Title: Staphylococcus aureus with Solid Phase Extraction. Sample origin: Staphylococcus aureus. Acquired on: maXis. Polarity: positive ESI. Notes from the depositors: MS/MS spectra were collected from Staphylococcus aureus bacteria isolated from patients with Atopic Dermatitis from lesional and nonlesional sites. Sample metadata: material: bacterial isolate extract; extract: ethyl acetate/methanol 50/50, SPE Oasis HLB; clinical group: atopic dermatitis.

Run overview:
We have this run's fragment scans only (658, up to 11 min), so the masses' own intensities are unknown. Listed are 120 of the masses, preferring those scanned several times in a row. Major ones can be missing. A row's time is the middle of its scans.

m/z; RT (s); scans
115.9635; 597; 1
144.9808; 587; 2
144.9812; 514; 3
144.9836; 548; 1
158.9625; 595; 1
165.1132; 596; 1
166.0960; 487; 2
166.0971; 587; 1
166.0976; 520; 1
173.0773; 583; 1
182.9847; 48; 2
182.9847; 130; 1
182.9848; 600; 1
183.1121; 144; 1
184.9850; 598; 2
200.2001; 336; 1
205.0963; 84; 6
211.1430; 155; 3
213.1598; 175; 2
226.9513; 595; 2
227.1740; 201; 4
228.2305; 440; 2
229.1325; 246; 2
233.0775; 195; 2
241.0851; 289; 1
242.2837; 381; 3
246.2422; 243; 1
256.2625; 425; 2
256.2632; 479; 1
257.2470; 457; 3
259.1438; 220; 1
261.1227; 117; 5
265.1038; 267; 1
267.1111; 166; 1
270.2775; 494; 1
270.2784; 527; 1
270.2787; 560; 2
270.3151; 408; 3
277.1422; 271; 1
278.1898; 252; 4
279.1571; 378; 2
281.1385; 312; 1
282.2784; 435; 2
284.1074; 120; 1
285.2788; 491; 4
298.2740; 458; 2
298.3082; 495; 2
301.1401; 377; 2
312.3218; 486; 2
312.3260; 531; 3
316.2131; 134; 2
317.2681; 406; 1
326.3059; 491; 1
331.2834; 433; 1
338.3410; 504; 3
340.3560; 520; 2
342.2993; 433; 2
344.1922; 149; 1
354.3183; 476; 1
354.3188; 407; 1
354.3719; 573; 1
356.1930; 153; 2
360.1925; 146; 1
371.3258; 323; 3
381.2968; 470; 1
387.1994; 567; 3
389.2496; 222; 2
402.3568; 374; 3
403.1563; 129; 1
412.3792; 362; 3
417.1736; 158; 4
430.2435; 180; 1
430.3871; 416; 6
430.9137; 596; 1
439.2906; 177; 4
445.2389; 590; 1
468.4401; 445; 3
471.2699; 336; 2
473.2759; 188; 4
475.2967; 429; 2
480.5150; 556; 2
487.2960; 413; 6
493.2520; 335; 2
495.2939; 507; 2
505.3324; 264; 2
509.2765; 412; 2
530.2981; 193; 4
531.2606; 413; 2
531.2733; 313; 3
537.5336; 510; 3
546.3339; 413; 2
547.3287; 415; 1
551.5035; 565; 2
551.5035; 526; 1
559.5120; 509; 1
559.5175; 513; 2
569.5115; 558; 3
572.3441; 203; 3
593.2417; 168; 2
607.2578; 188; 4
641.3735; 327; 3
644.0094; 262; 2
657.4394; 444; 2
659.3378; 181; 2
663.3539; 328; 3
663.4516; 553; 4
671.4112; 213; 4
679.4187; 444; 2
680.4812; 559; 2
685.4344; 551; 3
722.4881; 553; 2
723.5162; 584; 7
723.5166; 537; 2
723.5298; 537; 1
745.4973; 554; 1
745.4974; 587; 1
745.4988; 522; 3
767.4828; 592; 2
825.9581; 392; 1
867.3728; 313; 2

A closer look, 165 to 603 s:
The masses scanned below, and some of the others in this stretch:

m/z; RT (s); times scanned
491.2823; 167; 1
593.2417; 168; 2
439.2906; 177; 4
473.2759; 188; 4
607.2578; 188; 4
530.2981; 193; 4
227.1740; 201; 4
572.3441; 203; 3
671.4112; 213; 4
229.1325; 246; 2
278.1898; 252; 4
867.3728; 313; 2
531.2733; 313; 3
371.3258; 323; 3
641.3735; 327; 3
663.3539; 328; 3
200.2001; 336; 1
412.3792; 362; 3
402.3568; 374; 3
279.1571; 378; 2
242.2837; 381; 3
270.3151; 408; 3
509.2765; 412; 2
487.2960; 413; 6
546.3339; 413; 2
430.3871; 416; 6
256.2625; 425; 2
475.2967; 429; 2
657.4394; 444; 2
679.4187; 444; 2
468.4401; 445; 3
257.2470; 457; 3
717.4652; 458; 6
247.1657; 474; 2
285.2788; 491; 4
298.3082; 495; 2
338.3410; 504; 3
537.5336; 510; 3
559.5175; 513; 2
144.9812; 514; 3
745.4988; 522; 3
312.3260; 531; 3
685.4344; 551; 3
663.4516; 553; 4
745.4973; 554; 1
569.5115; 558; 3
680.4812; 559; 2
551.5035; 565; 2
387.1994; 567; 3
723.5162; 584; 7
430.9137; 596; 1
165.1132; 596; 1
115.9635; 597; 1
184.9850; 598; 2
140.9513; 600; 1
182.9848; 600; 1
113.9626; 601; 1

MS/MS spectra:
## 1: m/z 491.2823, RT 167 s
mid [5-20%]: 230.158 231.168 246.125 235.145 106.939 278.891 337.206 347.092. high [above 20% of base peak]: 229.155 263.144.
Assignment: Fragments: 263.144 C19H19O+, 231.168 C11H23N2O3+, 229.155 C11H21N2O3+. Likely formula C25H38N4O6 ([M+H]+, ion C25H39N4O6+). Class: Carboxylic acids and derivatives.
Ranked candidates for C25H38N4O6 [M+H]+: 0.46 tyrosyl-l-valyl-l-prolyl-l-leucine, CC(C)CC(NC(=O)C1CCCN1C(=O)C(NC(=O)C(N)Cc1ccc(O)cc1)C(C)C)C(=O)O; 0.09 CCC(C)C(NC(=O)C1CCCN1C(=O)C(NC(=O)C(N)Cc1ccc(O)cc1)C(C)C)C(=O)O (in silico); 0.45 not listed

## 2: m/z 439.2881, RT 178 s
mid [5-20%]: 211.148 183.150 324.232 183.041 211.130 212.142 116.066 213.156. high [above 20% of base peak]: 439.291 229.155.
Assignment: Assigned ions: 229.155 C11H21N2O3+, 211.148 C16H19+, 183.150 C10H19N2O+. Likely formula C22H38N4O5 ([M+H]+, ion C22H39N4O5+). Class: Polypeptides.
Ranked candidates for C22H38N4O5 [M+H]+: 0.07 CCC(C)C(N)C(=O)N1CCCC1C(=O)NC(CC(C)C)C(=O)N1CCCC1C(=O)O (in silico); 0.06 CC(C)CC(N)C(=O)N1CCCC1C(=O)NC(CC(C)C)C(=O)N1CCCC1C(=O)O (in silico); 0.04 CCC(C)C(NC(=O)C1CCCN1C(=O)C(N)CC(C)C)C(=O)N1CCCC1C(=O)O (in silico); 0.83 not listed

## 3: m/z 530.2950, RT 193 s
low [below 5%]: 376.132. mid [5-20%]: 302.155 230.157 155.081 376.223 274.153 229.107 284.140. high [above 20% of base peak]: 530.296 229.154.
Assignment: Fragments: 229.154 C11H21N2O3+, 155.081 C7H11N2O2+. Likely formula C27H39N5O6 ([M+H]+, ion C27H40N5O6+). Class: Polypeptides.
Ranked candidates for C27H39N5O6 [M+H]+: 0.45 CCC(C)C(NC(=O)C1CCCN1C(=O)C(Cc1ccccc1)NC(=O)C1CCCN1C(=O)CN)C(=O)O; 0.14 CC(C)CC(NC(=O)C1CCCN1C(=O)C(Cc1ccccc1)NC(=O)C1CCCN1C(=O)CN)C(=O)O; 0.41 not listed

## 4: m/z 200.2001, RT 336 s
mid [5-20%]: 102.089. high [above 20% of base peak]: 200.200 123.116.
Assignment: Ion formula C12H26NO+; adduct and structure open.

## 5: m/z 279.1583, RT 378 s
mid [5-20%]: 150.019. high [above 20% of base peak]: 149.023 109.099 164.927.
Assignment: Assigned ions: 149.023 C8H5O3+, 109.099 C8H13+. Likely formula C16H22O4 ([M+H]+, ion C16H23O4+). Class: Benzene and substituted derivatives.

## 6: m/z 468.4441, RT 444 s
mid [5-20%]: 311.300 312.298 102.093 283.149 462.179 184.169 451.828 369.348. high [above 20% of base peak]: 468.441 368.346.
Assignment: Ion formula C29H58NO3+; adduct and structure open. This scan alone may not settle the call.

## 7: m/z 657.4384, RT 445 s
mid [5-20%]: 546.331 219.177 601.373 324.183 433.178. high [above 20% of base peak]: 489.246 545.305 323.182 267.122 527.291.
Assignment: Neutral losses: C4H8 to 601.373. [M+H]+ of C39H60O8; best candidate, uncertain: CC(C)(C)c1cc(CCC(=O)OCC(CO)(CO)COC(=O)CCc2cc(C(C)(C)C)c(O)c(C(C)(C)C)c2)cc(C(C)(C)C)c1O. Class: Benzene and substituted derivatives. This scan alone may not settle the call.
Ranked candidates for C39H60O8 [M+H]+: 0.52 CC(C)(C)c1cc(CCC(=O)OCC(CO)(CO)COC(=O)CCc2cc(C(C)(C)C)c(O)c(C(C)(C)C)c2)cc(C(C)(C)C)c1O; 0.03 CC(C)(C)c1cc(CCC(=O)OCC(C)(COC(=O)CCc2cc(C(C)(C)C)c(O)c(C(C)(C)C)c2)C(O)O)cc(C(C)(C)C)c1O; 0.45 not listed

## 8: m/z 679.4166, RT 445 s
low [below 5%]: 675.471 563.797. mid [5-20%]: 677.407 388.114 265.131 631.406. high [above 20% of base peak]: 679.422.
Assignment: Comes out with scan 7, and the two masses fit one molecule, C39H60O8, as [M+H]+ there and [M+Na]+ here. That would make the ion C39H60NaO8+.

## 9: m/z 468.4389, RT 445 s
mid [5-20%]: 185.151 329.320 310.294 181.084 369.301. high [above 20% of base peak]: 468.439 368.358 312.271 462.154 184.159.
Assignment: Ion formula C29H58NO3+; adduct and structure open. This scan alone may not settle the call. Much of the strong signal is not assigned to this ion.

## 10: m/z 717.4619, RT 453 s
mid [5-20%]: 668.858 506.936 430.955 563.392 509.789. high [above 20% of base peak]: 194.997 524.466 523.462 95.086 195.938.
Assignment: Ion formula probably C36H71NaO10P+.

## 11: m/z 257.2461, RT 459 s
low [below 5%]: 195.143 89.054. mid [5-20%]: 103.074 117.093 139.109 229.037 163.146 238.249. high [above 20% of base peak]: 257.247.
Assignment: Likely formula C16H32O2 ([M+H]+, ion C16H33O2+).

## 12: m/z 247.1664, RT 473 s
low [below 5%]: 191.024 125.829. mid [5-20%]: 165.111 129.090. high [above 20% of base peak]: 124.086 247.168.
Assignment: Ion formula C12H19N6+; adduct and structure open. This scan alone may not settle the call.

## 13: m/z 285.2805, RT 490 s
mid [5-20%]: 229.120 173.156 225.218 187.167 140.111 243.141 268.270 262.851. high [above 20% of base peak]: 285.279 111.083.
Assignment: Ion formula C18H37O2+; adduct and structure open. This scan alone may not settle the call.

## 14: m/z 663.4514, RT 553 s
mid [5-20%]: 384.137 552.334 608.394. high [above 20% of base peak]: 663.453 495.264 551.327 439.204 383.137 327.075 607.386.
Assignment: Peaks explained: 551.327 C34H48O4P+, 495.264 C30H40O4P+. Formula C42H63O4P, ion [M+H]+. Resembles Tris(2,4-di-tert-butylphenyl)phosphate (CC(C)(C)c1ccc(OP(=O)(Oc2ccc(C(C)(C)C)cc2C(C)(C)C)Oc2ccc(C(C)(C)C)cc2C(C)(C)C)c(C(C)(C)C)c1) but not peak for peak; possibly an isomer.

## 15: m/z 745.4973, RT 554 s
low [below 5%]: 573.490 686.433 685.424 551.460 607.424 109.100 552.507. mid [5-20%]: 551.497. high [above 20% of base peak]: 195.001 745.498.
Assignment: Assigned product ions: 573.490 C37H65O4+, 195.001 C3H9NaO6P+. Likely formula C38H75O10P ([M+Na]+, ion C38H75NaO10P+). Class: Glycerophospholipids.

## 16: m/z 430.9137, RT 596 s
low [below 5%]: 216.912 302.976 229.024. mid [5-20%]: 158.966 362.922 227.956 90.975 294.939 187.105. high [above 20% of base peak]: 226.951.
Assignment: Likely salt cluster ion.

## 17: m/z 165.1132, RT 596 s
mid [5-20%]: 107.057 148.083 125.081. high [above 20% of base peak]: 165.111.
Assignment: Ion formula C8H13N4+; adduct and structure open. This scan alone may not settle the call.

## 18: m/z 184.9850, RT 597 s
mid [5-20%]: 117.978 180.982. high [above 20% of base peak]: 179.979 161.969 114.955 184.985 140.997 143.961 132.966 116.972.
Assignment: Likely inorganic or metal-containing ion.

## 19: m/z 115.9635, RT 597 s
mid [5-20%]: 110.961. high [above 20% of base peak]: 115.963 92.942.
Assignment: Likely inorganic or metal-containing ion. This scan alone may not settle the call.

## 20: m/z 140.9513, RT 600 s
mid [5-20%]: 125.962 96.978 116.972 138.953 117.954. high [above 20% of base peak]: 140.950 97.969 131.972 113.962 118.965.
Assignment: Likely inorganic or metal-containing ion. This scan alone may not settle the call.

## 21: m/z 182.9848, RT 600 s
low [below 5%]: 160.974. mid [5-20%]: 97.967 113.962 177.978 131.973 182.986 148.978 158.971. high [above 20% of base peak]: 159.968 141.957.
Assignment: Likely inorganic or metal-containing ion.

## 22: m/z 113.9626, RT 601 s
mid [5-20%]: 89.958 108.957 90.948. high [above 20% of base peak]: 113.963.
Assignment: Reads as iron adduct ion (FeC2H4NO+). This scan alone may not settle the call.

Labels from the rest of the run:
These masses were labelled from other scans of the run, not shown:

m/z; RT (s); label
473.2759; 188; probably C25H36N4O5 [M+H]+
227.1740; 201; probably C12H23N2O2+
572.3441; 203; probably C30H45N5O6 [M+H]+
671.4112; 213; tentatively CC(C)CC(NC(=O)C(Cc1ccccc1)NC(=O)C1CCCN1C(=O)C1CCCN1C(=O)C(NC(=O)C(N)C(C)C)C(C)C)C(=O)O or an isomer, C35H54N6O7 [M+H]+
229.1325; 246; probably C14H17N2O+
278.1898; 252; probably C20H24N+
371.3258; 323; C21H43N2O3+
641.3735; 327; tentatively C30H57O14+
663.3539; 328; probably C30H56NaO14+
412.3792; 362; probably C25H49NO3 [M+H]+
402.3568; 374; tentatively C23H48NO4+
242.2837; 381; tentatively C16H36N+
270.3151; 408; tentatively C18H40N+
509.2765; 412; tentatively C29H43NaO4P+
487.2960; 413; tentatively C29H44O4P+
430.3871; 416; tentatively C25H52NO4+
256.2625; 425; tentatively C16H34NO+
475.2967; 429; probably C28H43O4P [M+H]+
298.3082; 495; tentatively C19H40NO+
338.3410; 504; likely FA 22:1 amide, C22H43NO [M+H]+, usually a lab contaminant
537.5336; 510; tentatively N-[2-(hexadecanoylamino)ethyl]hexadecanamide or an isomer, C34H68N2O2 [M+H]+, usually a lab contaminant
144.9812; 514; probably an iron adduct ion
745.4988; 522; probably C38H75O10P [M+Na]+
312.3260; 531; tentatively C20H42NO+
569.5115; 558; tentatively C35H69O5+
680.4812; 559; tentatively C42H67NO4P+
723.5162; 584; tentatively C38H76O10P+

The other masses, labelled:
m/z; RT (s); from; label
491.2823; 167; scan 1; probably C25H38N4O6 [M+H]+
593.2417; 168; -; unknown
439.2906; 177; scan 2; probably C22H38N4O5 [M+H]+
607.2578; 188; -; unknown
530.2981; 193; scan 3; probably C27H39N5O6 [M+H]+
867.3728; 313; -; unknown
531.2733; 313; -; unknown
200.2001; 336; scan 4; C12H26NO+
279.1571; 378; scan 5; probably C16H22O4 [M+H]+
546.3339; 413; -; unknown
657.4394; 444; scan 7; tentatively CC(C)(C)c1cc(CCC(=O)OCC(CO)(CO)COC(=O)CCc2cc(C(C)(C)C)c(O)c(C(C)(C)C)c2)cc(C(C)(C)C)c1O, C39H60O8 [M+H]+, usually a lab contaminant
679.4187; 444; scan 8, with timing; probably [M+Na]+ of the molecule that gives 657.4394 (C39H60O8), usually a lab contaminant
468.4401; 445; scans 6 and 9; probably C29H58NO3+
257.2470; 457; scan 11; probably C16H32O2 [M+H]+
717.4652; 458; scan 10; tentatively C36H71NaO10P+
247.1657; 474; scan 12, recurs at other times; probably C12H19N6+ (perhaps background, or a peak's tail)
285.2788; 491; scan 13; probably C18H37O2+
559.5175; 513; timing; probably [M+Na]+ of the molecule that gives 537.5336 (tentatively N-[2-(hexadecanoylamino)ethyl]hexadecanamide or an isomer), usually a lab contaminant
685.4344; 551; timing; probably [M+Na]+ of the molecule that gives 663.4516 (tentatively Tris(2,4-di-tert-butylphenyl)phosphate or an isomer), usually a lab contaminant
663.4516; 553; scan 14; tentatively Tris(2,4-di-tert-butylphenyl)phosphate or an isomer, C42H63O4P [M+H]+, usually a lab contaminant
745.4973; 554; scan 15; probably C38H75O10P [M+Na]+
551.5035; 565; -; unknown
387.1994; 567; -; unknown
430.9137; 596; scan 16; probably a salt cluster ion
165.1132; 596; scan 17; probably C8H13N4+
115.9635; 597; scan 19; probably an inorganic or metal-containing ion
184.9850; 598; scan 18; probably an inorganic or metal-containing ion
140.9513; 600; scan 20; probably an inorganic or metal-containing ion
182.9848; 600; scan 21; probably an inorganic or metal-containing ion
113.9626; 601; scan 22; probably an iron adduct ion

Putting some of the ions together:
- At 444 s, 2 masses probably come from one molecule, tentatively CC(C)(C)c1cc(CCC(=O)OCC(CO)(CO)COC(=O)CCc2cc(C(C)(C)C)c(O)c(C(C)(C)C)c2)cc(C(C)(C)C)c1O (C39H60O8), usually a lab contaminant: 657.4394 [M+H]+ and 679.4187 [M+Na]+.
- At 510 s, 2 masses probably come from one molecule, tentatively N-[2-(hexadecanoylamino)ethyl]hexadecanamide or an isomer (C34H68N2O2), usually a lab contaminant: 537.5336 [M+H]+ and 559.5175 [M+Na]+.
- At 553 s, 2 masses probably come from one molecule, tentatively Tris(2,4-di-tert-butylphenyl)phosphate or an isomer (C42H63O4P), usually a lab contaminant: 663.4516 [M+H]+ and 685.4344 [M+Na]+.